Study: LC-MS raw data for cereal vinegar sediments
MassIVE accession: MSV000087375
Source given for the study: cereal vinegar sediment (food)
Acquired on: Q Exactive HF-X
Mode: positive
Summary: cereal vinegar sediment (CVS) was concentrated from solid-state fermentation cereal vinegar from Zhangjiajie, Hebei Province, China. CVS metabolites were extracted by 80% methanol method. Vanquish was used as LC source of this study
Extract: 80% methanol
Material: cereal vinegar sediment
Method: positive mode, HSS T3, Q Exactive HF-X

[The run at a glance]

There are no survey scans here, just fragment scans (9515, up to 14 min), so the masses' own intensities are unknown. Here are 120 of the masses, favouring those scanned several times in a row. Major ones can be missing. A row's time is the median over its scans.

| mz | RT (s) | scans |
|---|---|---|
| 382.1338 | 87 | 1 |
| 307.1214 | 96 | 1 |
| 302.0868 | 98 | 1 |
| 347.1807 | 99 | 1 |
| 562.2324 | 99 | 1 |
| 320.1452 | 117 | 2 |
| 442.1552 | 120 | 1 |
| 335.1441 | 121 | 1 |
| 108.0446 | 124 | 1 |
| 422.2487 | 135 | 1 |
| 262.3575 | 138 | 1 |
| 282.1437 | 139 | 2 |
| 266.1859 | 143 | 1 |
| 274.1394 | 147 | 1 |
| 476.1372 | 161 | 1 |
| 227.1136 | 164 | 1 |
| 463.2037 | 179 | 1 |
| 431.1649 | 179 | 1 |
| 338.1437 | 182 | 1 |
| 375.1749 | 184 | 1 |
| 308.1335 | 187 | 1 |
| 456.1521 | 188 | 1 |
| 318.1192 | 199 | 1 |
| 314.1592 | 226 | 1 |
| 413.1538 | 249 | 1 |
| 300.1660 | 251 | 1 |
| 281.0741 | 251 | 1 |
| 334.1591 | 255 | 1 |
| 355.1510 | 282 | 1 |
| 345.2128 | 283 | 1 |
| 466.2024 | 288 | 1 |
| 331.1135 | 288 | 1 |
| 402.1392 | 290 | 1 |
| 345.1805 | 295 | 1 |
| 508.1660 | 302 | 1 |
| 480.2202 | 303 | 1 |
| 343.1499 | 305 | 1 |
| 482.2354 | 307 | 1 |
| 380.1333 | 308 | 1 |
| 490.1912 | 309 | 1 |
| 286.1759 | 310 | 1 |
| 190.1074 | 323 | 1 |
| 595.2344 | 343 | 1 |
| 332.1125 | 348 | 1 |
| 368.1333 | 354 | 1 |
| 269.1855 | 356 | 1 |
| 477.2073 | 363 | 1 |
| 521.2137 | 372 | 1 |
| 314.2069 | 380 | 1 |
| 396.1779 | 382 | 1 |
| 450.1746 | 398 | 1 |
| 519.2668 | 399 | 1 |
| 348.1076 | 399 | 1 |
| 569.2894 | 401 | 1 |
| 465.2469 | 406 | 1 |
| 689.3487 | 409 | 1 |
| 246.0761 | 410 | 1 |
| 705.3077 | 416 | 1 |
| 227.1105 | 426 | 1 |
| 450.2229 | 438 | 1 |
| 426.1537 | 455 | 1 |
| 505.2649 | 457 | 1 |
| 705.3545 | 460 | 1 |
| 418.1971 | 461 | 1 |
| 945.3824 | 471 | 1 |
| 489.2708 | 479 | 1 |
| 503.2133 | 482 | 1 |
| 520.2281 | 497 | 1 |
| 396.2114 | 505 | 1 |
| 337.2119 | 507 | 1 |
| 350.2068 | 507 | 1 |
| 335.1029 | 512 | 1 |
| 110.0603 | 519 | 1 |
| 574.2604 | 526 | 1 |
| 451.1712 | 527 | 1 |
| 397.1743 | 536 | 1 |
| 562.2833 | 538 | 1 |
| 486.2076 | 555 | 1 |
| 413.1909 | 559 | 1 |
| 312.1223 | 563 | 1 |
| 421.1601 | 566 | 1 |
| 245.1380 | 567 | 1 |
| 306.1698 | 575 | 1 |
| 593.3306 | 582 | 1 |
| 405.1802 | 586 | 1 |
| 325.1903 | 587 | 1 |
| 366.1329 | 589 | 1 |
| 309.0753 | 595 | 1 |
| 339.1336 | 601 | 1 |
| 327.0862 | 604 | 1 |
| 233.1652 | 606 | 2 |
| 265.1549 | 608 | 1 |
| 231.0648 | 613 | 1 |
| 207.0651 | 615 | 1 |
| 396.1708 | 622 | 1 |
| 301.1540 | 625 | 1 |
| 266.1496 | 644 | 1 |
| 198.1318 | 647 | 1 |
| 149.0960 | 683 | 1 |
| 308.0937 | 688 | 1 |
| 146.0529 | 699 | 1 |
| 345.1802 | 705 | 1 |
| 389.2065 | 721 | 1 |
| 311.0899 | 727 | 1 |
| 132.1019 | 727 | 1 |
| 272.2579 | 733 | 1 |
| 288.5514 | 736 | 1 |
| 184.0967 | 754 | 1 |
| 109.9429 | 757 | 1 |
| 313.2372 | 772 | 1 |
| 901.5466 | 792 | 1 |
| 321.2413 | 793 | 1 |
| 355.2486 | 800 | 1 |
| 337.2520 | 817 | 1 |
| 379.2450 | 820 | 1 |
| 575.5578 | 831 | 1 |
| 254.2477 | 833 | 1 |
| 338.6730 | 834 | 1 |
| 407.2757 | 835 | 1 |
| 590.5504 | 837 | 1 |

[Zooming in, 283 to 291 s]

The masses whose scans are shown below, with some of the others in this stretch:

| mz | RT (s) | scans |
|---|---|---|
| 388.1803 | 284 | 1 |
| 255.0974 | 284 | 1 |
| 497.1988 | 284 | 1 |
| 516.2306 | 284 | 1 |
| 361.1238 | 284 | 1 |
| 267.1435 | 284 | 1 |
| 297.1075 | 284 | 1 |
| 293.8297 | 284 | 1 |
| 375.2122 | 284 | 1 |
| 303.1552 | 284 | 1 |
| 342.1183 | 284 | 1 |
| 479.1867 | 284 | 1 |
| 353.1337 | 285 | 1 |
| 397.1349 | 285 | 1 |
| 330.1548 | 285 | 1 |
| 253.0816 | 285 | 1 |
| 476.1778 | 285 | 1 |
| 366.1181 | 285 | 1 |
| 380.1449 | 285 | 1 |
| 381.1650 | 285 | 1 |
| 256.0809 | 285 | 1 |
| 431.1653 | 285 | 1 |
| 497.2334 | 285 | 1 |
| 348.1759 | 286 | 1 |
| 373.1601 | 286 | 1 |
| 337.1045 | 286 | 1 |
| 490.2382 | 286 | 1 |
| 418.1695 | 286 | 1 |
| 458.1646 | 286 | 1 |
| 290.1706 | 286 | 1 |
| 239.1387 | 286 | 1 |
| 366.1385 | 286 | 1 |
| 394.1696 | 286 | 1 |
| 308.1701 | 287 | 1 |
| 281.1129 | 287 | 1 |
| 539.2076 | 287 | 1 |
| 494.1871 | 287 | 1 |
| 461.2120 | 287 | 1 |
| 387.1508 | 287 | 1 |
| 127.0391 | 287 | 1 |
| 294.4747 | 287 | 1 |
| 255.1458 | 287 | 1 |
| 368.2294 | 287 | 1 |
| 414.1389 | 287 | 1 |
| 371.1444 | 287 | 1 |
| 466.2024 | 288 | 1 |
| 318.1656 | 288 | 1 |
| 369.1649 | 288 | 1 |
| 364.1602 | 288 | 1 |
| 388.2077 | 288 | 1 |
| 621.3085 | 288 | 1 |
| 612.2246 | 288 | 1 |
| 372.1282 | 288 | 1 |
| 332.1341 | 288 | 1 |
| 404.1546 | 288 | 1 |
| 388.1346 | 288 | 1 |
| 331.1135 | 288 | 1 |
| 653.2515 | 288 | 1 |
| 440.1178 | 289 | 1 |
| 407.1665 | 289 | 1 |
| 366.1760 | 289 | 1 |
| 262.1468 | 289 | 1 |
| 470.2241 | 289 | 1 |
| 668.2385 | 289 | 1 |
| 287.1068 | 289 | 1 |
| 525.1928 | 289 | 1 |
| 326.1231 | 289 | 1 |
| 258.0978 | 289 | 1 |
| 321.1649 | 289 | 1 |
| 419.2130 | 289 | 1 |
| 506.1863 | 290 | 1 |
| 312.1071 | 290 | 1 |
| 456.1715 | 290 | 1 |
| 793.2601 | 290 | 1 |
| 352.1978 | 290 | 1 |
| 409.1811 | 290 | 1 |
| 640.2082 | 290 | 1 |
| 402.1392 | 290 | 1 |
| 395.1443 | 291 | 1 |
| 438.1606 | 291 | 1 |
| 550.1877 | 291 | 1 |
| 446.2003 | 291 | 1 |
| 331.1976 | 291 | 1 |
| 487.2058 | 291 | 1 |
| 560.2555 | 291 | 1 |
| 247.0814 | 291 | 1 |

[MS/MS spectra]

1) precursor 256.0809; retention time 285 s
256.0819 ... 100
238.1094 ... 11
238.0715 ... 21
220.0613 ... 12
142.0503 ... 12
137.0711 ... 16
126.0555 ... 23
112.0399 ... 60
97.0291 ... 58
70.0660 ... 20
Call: The ion is C11H14NO6+. (p = 0.99).
Annotated peaks: 70.0660 C4H8N+; 97.0291 C5H5O2+; 112.0399 C5H6NO2+; 126.0555 C6H8NO2+; 142.0503 C6H8NO3+; 220.0613 C11H10NO4+; 238.0715 C11H12NO5+; 256.0819 C11H14NO6+ precursor

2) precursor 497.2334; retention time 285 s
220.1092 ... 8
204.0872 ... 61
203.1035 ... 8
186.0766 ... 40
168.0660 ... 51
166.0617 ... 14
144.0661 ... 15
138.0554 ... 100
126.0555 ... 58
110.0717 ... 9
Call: By mass alone: 168.0660 C8H10NO3+, 144.0661 C6H10NO3+, 138.0554 C7H8NO2+, 126.0555 C6H8NO2+, 110.0717 C5H8N3+. No confident formula. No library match.

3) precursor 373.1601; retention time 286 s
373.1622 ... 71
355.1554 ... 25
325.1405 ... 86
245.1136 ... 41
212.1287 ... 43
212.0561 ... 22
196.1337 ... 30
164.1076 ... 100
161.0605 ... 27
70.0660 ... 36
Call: Best ion formula, uncertain: C16H25N2O8+. (p = 0.72).
Annotated peaks: 70.0660 C4H8N+; 161.0605 C10H9O2+; 164.1076 C10H14NO+; 196.1337 C11H18NO2+; 212.0561 C9H10NO5+; 212.1287 C11H18NO3+; 245.1136 C10H17N2O5+; 325.1405 C15H21N2O6+; 373.1622 C16H25N2O8+ precursor

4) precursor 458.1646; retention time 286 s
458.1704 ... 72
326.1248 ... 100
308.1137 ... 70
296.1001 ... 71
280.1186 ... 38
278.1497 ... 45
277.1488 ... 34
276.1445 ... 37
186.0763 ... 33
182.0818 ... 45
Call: C20H28NO11+; most likely C20H27NO11 as [M+H]+. No structure assigned. (p = 0.83).
Annotated peaks: 182.0818 C9H12NO3+; 186.0763 C8H12NO4+; 276.1445 C12H22NO6+; 280.1186 C14H18NO5+; 308.1137 C15H18NO6+; 326.1248 C15H20NO7+; 458.1704 C20H28NO11+ precursor

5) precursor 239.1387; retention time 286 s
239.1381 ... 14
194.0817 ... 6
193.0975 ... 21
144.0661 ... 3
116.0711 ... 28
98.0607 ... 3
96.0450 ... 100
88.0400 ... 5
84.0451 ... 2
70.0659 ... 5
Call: The ion is C12H19N2O3+. (p = 0.98).
Annotated peaks: 70.0659 C4H8N+; 88.0400 C3H6NO2+; 96.0450 C5H6NO+; 116.0711 C5H10NO2+; 193.0975 C10H13N2O2+; 194.0817 C10H12NO3+; 239.1381 C12H19N2O3+ precursor

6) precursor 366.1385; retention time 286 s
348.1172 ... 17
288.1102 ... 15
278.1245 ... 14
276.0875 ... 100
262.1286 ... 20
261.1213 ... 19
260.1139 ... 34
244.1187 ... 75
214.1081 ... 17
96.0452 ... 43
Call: Best ion formula, uncertain: C14H24NO10+. (p = 0.89).
Annotated peaks: 96.0452 C5H6NO+; 214.1081 C10H16NO4+; 244.1187 C11H18NO5+; 260.1139 C11H18NO6+; 276.0875 C14H14NO5+; 278.1245 C11H20NO7+

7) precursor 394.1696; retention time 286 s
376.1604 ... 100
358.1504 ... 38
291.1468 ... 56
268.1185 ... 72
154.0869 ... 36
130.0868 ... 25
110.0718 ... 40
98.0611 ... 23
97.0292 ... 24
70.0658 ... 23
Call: The ion is C16H28NO10+. (p = 0.99).
Annotated peaks: 70.0658 C4H8N+; 97.0292 C5H5O2+; 98.0611 C5H8NO+; 130.0868 C6H12NO2+; 154.0869 C8H12NO2+; 268.1185 C13H18NO5+; 358.1504 C16H24NO8+

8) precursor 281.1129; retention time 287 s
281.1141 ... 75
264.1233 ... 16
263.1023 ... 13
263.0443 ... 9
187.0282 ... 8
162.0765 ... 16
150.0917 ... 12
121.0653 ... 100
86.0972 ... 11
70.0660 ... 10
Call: Best ion formula, uncertain: C13H17N2O5+. (p = 0.72).
Annotated peaks: 70.0660 C4H8N+; 86.0972 C5H12N+; 121.0653 C8H9O+; 150.0917 C9H12NO+; 162.0765 C6H12NO4+; 281.1141 C13H17N2O5+ precursor

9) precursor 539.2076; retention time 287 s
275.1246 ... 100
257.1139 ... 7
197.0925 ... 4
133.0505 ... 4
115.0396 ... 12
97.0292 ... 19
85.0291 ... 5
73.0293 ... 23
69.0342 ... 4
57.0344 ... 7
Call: The ion is C21H35N2O14+. (p = 0.96).
Annotated peaks: 57.0344 C3H5O+; 73.0293 C3H5O2+; 85.0291 C4H5O2+; 97.0292 C5H5O2+; 115.0396 C5H7O3+; 257.1139 C11H17N2O5+; 275.1246 C11H19N2O6+

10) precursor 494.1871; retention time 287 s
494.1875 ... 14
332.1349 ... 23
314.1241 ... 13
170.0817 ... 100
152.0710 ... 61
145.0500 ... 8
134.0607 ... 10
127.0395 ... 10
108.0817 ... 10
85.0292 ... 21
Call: The ion is C20H32NO13+. (p = 1.00).
Annotated peaks: 85.0292 C4H5O2+; 108.0817 C7H10N+; 127.0395 C6H7O3+; 134.0607 C8H8NO+; 145.0500 C6H9O4+; 152.0710 C8H10NO2+; 170.0817 C8H12NO3+; 314.1241 C14H20NO7+; 332.1349 C14H22NO8+; 494.1875 C20H32NO13+ precursor

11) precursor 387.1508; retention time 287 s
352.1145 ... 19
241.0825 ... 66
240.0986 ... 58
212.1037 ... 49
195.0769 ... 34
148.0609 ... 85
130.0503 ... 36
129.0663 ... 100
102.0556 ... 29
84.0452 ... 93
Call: C15H23N4O8+; most likely C15H22N4O8 as [M+H]+. No structure assigned. (p = 0.98).
Annotated peaks: 84.0452 C4H6NO+; 102.0556 C4H8NO2+; 129.0663 C5H9N2O2+; 130.0503 C5H8NO3+; 148.0609 C5H10NO4+; 195.0769 C9H11N2O3+; 212.1037 C9H14N3O3+; 240.0986 C10H14N3O4+; 241.0825 C10H13N2O5+; 352.1145 C15H18N3O7+

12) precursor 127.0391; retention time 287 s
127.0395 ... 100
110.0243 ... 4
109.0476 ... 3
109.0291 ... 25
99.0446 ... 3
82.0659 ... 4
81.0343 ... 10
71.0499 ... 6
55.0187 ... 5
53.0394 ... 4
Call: The ion is C6H7O3+. (p = 1.00).
Annotated peaks: 53.0394 C4H5+; 55.0187 C3H3O+; 71.0499 C4H7O+; 81.0343 C5H5O+; 99.0446 C5H7O2+; 109.0291 C6H5O2+; 127.0395 C6H7O3+ precursor

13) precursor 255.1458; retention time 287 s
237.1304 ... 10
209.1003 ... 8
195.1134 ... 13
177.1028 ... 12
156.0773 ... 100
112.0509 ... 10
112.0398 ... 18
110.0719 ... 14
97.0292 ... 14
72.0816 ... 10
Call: C11H19N4O3+; most likely C11H18N4O3 as [M+H]+. No structure assigned. (p = 0.99).
Annotated peaks: 72.0816 C4H10N+; 97.0292 C5H5O2+; 110.0719 C5H8N3+; 112.0398 C5H6NO2+; 112.0509 C4H6N3O+; 156.0773 C6H10N3O2+; 177.1028 C10H13N2O+; 195.1134 C10H15N2O2+

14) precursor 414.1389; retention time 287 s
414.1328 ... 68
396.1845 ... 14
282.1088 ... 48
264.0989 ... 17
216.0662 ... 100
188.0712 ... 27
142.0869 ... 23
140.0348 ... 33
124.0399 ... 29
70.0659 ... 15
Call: By mass alone: 142.0869 C7H12NO2+, 140.0348 C6H6NO3+, 124.0399 C6H6NO2+, 70.0659 C4H8N+. No confident formula. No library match.

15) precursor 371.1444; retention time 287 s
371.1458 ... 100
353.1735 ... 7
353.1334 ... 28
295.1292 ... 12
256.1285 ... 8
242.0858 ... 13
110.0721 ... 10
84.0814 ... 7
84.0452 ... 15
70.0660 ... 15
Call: By mass alone: 110.0721 C5H8N3+, 84.0814 C5H10N+, 84.0452 C4H6NO+, 70.0660 C4H8N+. No confident formula. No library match.

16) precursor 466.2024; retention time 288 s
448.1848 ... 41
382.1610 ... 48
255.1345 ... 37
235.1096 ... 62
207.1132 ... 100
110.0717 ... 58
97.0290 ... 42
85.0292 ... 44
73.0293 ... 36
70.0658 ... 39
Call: Ranked ion formulas (unconfirmed): C18H32N3O11+ 0.53. Top candidate: [M+H]+ of C18H31N3O11. Under C18H32N3O11+: assigned product ions: 255.1345 C12H19N2O4+, 235.1096 C12H15N2O3+, 207.1132 C11H15N2O2+, 110.0717 C5H8N3+, 97.0290 C5H5O2+, 85.0292 C4H5O2+, 73.0293 C3H5O2+, 70.0658 C4H8N+. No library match.

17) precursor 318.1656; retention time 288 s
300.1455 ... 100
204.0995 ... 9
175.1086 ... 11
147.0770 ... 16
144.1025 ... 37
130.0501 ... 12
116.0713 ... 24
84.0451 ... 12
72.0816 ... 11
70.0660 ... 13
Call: By mass alone: 147.0770 C5H11N2O3+, 144.1025 C7H14NO2+, 130.0501 C5H8NO3+, 116.0713 C5H10NO2+, 84.0451 C4H6NO+, 72.0816 C4H10N+, 70.0660 C4H8N+. No confident formula. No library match.

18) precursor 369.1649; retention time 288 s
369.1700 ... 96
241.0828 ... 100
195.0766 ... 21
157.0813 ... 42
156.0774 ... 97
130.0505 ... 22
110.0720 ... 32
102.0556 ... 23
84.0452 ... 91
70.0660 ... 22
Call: By mass alone: 156.0774 C6H10N3O2+, 130.0505 C5H8NO3+, 110.0720 C5H8N3+, 102.0556 C4H8NO2+, 84.0452 C4H6NO+, 70.0660 C4H8N+. No confident formula. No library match.

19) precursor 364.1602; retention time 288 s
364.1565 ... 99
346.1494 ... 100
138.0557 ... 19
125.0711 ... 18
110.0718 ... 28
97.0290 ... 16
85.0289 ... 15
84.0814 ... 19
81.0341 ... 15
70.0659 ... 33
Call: By mass alone: 138.0557 C7H8NO2+, 125.0711 C6H9N2O+, 110.0718 C5H8N3+, 97.0290 C5H5O2+, 85.0289 C4H5O2+, 84.0814 C5H10N+, 81.0341 C5H5O+, 70.0659 C4H8N+. No confident formula. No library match.

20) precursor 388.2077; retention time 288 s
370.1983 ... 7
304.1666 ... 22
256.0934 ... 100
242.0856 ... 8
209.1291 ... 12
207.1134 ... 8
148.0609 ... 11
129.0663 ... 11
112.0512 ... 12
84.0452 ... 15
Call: By mass alone: 129.0663 C5H9N2O2+, 112.0512 C4H6N3O+, 84.0452 C4H6NO+. No confident formula. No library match.

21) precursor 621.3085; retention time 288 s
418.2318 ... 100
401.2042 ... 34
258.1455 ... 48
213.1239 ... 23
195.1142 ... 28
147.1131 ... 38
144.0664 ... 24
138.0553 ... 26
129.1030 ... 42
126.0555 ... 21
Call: Mass differences fit C8H13NO5 to 418.2318. By mass alone: 147.1131 C6H15N2O2+, 144.0664 C6H10NO3+, 138.0553 C7H8NO2+, 129.1030 C6H13N2O+, 126.0555 C6H8NO2+. No confident formula. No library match.

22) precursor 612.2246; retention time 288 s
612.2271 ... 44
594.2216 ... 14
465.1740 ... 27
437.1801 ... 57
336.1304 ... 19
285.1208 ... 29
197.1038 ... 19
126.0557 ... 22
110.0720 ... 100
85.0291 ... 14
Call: By mass alone: 126.0557 C6H8NO2+, 110.0720 C5H8N3+, 85.0291 C4H5O2+. No confident formula. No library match.

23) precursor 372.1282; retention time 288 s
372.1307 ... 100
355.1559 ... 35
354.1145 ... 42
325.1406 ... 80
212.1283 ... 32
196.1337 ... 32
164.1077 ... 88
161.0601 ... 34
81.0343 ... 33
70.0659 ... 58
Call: Best ion formula, uncertain: C16H22NO9+. Another ion of the same compound would help confirm this. (p = 0.69).
Annotated peaks: 70.0659 C4H8N+; 81.0343 C5H5O+; 161.0601 C10H9O2+; 164.1077 C10H14NO+; 196.1337 C11H18NO2+; 212.1283 C11H18NO3+; 372.1307 C16H22NO9+ precursor

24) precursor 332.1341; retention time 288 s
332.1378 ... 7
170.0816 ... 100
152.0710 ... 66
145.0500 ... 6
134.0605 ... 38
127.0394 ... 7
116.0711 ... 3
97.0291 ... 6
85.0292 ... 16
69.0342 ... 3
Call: The ion is C14H22NO8+. (p = 1.00).
Annotated peaks: 85.0292 C4H5O2+; 97.0291 C5H5O2+; 127.0394 C6H7O3+; 134.0605 C8H8NO+; 145.0500 C6H9O4+; 152.0710 C8H10NO2+; 170.0816 C8H12NO3+; 332.1378 C14H22NO8+ precursor

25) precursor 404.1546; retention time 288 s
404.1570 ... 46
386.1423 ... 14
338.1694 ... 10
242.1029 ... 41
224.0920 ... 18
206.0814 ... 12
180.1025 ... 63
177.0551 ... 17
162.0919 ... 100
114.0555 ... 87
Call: Level 4: C17H26NO10+.
Annotated peaks: 114.0555 C5H8NO2+; 162.0919 C10H12NO+; 177.0551 C10H9O3+; 180.1025 C10H14NO2+; 206.0814 C11H12NO3+; 224.0920 C11H14NO4+; 242.1029 C11H16NO5+; 404.1570 C17H26NO10+ precursor

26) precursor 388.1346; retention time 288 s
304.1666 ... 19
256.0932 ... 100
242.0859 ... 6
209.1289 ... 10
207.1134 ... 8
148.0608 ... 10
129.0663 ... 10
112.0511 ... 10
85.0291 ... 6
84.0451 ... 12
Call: Mass differences fit C5H8O4 to 256.0932. Ranked ion formulas (unconfirmed): C15H22N3O9+ 0.56. Top candidate: [M+H]+ of C15H21N3O9. Under C15H22N3O9+: assigned ions: 256.0932 C10H14N3O5+, 209.1289 C11H17N2O2+, 207.1134 C11H15N2O2+, 148.0608 C5H10NO4+, 129.0663 C5H9N2O2+, 112.0511 C4H6N3O+, 85.0291 C4H5O2+, 84.0451 C4H6NO+. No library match.

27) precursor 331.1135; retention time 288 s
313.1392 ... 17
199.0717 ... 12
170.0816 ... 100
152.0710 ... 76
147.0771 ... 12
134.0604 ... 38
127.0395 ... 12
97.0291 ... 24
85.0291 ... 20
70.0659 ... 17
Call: Best ion formula, uncertain: C13H19N2O8+. (p = 0.80).
Annotated peaks: 70.0659 C4H8N+; 85.0291 C4H5O2+; 97.0291 C5H5O2+; 127.0395 C6H7O3+; 134.0604 C8H8NO+; 147.0771 C5H11N2O3+; 152.0710 C8H10NO2+; 170.0816 C8H12NO3+; 199.0717 C8H11N2O4+

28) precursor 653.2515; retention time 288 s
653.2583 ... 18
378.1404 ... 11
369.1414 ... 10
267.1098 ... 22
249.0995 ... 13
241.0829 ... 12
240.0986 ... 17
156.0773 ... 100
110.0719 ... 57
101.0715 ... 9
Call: Best ion formula, uncertain: C26H37N8O12+. (p = 0.88).
Annotated peaks: 101.0715 C4H9N2O+; 110.0719 C5H8N3+; 156.0773 C6H10N3O2+; 240.0986 C10H14N3O4+; 241.0829 C10H13N2O5+; 249.0995 C11H13N4O3+; 267.1098 C11H15N4O4+; 378.1404 C15H24NO10+; 653.2583 C26H37N8O12+ precursor

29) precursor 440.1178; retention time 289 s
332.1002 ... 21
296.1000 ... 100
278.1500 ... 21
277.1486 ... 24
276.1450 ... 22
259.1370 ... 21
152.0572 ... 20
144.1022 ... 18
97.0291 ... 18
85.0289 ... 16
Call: By mass alone: 144.1022 C7H14NO2+, 97.0291 C5H5O2+, 85.0289 C4H5O2+. No confident formula. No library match.

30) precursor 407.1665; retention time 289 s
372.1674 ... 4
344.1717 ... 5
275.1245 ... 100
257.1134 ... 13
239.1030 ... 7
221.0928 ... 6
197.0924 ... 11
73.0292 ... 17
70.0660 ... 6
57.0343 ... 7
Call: C16H27N2O10+; most likely C16H26N2O10 as [M+H]+. No structure assigned. (p = 0.92).
Annotated peaks: 57.0343 C3H5O+; 70.0660 C4H8N+; 73.0292 C3H5O2+; 197.0924 C9H13N2O3+; 221.0928 C11H13N2O3+; 239.1030 C11H15N2O4+; 257.1134 C11H17N2O5+; 275.1245 C11H19N2O6+

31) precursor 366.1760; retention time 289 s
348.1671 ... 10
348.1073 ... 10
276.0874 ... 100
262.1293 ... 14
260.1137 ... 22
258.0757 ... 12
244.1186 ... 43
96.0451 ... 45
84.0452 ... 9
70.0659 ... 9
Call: Mass differences fit H2O to 348.1671. By mass alone: 96.0451 C5H6NO+, 84.0452 C4H6NO+, 70.0659 C4H8N+. No confident formula. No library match.

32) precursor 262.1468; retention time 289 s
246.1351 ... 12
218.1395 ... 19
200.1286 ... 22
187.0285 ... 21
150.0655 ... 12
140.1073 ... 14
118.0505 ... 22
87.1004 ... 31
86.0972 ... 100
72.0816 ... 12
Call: Best ion formula, uncertain: C12H24NO3S+. The call may need more than this one scan. (p = 0.60).
Annotated peaks: 72.0816 C4H10N+; 86.0972 C5H12N+; 118.0505 C4H8NO3+; 140.1073 C8H14NO+; 200.1286 C10H18NO3+

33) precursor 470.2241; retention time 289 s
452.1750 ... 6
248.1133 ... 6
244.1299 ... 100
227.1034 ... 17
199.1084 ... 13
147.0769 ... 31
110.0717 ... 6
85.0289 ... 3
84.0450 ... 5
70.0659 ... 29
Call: The ion is C20H32N5O8+. (p = 1.00). Class: Polypeptides.
Annotated peaks: 70.0659 C4H8N+; 84.0450 C4H6NO+; 110.0717 C5H8N3+; 147.0769 C5H11N2O3+; 199.1084 C9H15N2O3+; 227.1034 C10H15N2O4+; 244.1299 C10H18N3O4+; 248.1133 C10H18NO6+

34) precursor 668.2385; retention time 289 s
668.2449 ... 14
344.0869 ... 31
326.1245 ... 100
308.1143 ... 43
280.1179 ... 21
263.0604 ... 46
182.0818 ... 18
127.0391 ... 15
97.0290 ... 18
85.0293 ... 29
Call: C27H42NO18+; most likely C27H41NO18 as [M+H]+. No structure assigned. (p = 0.98).
Annotated peaks: 85.0293 C4H5O2+; 97.0290 C5H5O2+; 127.0391 C6H7O3+; 182.0818 C9H12NO3+; 308.1143 C15H18NO6+; 326.1245 C15H20NO7+; 668.2449 C27H42NO18+ precursor

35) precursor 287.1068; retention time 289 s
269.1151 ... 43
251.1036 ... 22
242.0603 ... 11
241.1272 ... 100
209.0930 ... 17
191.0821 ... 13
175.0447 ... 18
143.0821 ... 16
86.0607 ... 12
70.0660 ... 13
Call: By mass alone: 143.0821 C6H11N2O2+, 86.0607 C4H8NO+, 70.0660 C4H8N+. No confident formula. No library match.

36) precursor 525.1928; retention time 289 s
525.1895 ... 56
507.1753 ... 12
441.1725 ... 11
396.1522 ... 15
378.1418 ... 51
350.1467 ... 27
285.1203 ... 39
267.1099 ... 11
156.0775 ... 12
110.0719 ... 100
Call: Mass differences fit C5H7NO3 to 396.1522. By mass alone: 156.0775 C6H10N3O2+, 110.0719 C5H8N3+. No confident formula. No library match.

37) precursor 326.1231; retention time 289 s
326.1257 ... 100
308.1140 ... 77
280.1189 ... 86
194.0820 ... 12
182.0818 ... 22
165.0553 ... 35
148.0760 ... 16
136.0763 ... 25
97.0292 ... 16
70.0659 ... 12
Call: The ion is C15H20NO7+. (p = 1.00). Class: Carboxylic acids and derivatives.
Annotated peaks: 70.0659 C4H8N+; 97.0292 C5H5O2+; 136.0763 C8H10NO+; 148.0760 C9H10NO+; 165.0553 C9H9O3+; 182.0818 C9H12NO3+; 194.0820 C10H12NO3+; 280.1189 C14H18NO5+; 308.1140 C15H18NO6+; 326.1257 C15H20NO7+ precursor

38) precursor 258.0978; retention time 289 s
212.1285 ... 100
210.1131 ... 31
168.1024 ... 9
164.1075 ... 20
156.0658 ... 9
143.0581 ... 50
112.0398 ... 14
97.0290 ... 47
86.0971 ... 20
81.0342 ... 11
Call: Best ion formula, uncertain: C11H16NO6+. Another ion of the same compound would help confirm this. (p = 0.76).
Annotated peaks: 81.0342 C5H5O+; 86.0971 C5H12N+; 97.0290 C5H5O2+; 112.0398 C5H6NO2+; 156.0658 C7H10NO3+; 168.1024 C9H14NO2+

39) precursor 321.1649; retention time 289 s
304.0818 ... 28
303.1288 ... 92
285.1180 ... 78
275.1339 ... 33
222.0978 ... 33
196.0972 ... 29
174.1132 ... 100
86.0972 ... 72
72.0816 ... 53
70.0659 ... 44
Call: By mass alone: 174.1132 C8H16NO3+, 86.0972 C5H12N+, 72.0816 C4H10N+, 70.0659 C4H8N+. No confident formula. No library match.

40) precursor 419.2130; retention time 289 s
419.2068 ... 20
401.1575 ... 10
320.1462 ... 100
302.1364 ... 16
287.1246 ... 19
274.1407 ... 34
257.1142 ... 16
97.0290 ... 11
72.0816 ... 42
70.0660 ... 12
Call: Ranked ion formulas (unconfirmed): C17H31N4O8+ 0.55. Top candidate: [M+H]+ of C17H30N4O8. Under C17H31N4O8+: fragment formulas: 320.1462 C12H22N3O7+, 302.1364 C12H20N3O6+, 287.1246 C12H19N2O6+, 274.1407 C11H20N3O5+, 257.1142 C11H17N2O5+, 97.0290 C5H5O2+, 72.0816 C4H10N+, 70.0660 C4H8N+. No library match.

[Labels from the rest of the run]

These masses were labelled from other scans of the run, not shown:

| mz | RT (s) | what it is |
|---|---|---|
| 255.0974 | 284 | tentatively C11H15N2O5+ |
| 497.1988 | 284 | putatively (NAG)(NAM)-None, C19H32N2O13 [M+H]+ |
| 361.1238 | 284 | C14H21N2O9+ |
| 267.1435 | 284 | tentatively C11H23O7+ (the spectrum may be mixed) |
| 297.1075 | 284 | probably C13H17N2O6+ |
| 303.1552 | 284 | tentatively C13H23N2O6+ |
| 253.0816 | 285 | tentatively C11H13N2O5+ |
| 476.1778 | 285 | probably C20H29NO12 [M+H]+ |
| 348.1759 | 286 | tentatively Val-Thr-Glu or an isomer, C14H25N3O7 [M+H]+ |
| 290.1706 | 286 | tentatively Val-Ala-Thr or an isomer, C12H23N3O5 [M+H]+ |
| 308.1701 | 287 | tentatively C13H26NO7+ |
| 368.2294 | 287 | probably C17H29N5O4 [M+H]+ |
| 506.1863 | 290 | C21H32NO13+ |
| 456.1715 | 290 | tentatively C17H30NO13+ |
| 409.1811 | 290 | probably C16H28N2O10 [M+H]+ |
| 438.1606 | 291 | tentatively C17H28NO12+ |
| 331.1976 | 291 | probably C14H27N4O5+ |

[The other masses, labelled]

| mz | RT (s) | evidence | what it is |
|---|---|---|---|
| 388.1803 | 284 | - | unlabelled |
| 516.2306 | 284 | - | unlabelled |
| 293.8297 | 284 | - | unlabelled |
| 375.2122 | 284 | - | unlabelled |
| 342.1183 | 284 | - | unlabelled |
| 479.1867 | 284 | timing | probably [M+H-H2O]+ of the molecule that gives 497.1988 (putatively (NAG)(NAM)-None) |
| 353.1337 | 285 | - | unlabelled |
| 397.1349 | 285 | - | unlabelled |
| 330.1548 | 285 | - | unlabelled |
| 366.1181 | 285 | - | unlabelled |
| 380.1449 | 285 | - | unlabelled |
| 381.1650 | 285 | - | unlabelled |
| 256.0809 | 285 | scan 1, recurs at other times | C11H14NO6+ (perhaps background, or a peak's tail) |
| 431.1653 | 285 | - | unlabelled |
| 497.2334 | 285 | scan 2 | unlabelled |
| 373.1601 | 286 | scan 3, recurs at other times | tentatively C16H25N2O8+ (perhaps background, or a peak's tail) |
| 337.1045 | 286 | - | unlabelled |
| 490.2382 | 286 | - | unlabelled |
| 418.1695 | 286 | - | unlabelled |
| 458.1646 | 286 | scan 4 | probably C20H27NO11 [M+H]+ |
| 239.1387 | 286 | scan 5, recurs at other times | C12H19N2O3+ (perhaps background, or a peak's tail) |
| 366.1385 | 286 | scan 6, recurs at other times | tentatively C14H24NO10+ (perhaps background, or a peak's tail) |
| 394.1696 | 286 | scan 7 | C16H28NO10+ |
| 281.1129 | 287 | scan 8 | tentatively C13H17N2O5+ |
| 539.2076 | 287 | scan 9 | C21H35N2O14+ |
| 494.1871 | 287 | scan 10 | C20H32NO13+ |
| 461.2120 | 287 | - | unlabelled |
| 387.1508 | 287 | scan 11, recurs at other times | probably C15H22N4O8 [M+H]+ (perhaps background, or a peak's tail) |
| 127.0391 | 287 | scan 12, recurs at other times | C6H7O3+ (perhaps background, or a peak's tail) |
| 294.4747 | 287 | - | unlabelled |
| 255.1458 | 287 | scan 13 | probably C11H18N4O3 [M+H]+ |
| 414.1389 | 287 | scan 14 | unlabelled |
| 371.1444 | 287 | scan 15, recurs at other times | unlabelled (perhaps background, or a peak's tail) |
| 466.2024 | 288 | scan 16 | unlabelled |
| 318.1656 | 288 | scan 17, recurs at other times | unlabelled (perhaps background, or a peak's tail) |
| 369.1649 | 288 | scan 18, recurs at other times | unlabelled (perhaps background, or a peak's tail) |
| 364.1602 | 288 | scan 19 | unlabelled |
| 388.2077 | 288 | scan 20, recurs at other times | unlabelled (perhaps background, or a peak's tail) |
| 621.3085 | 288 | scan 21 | unlabelled |
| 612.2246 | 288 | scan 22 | unlabelled |
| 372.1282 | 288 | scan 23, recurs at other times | tentatively C16H22NO9+ (perhaps background, or a peak's tail) |
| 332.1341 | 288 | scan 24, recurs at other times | C14H22NO8+ (perhaps background, or a peak's tail) |
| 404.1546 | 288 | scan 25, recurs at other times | C17H26NO10+ (perhaps background, or a peak's tail) |
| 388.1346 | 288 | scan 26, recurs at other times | unlabelled (perhaps background, or a peak's tail) |
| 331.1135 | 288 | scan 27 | tentatively C13H19N2O8+ |
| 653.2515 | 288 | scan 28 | tentatively C26H37N8O12+ |
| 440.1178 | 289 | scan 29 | unlabelled |
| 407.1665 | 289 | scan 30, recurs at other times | probably C16H26N2O10 [M+H]+ (perhaps background, or a peak's tail) |
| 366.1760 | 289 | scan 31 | unlabelled |
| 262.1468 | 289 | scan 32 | tentatively C12H24NO3S+ |
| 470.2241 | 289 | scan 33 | C20H32N5O8+ |
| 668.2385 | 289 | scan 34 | probably C27H41NO18 [M+H]+ |
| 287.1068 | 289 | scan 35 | unlabelled |
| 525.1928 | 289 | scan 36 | unlabelled |
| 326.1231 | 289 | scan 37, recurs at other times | C15H20NO7+ (perhaps background, or a peak's tail) |
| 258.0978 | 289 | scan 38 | tentatively C11H16NO6+ |
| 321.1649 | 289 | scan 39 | unlabelled |
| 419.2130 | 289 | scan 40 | unlabelled |
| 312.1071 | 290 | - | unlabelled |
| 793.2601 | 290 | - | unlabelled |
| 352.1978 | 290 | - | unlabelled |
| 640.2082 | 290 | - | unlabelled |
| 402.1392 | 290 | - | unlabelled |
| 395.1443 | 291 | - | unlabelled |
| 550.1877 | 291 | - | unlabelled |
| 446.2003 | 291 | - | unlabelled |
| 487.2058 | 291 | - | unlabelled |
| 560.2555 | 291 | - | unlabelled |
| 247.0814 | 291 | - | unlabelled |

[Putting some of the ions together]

- At 284 s, 2 masses probably come from one molecule, putatively (NAG)(NAM)-None (C19H32N2O13): 497.1988 [M+H]+ and 479.1867 [M+H-H2O]+.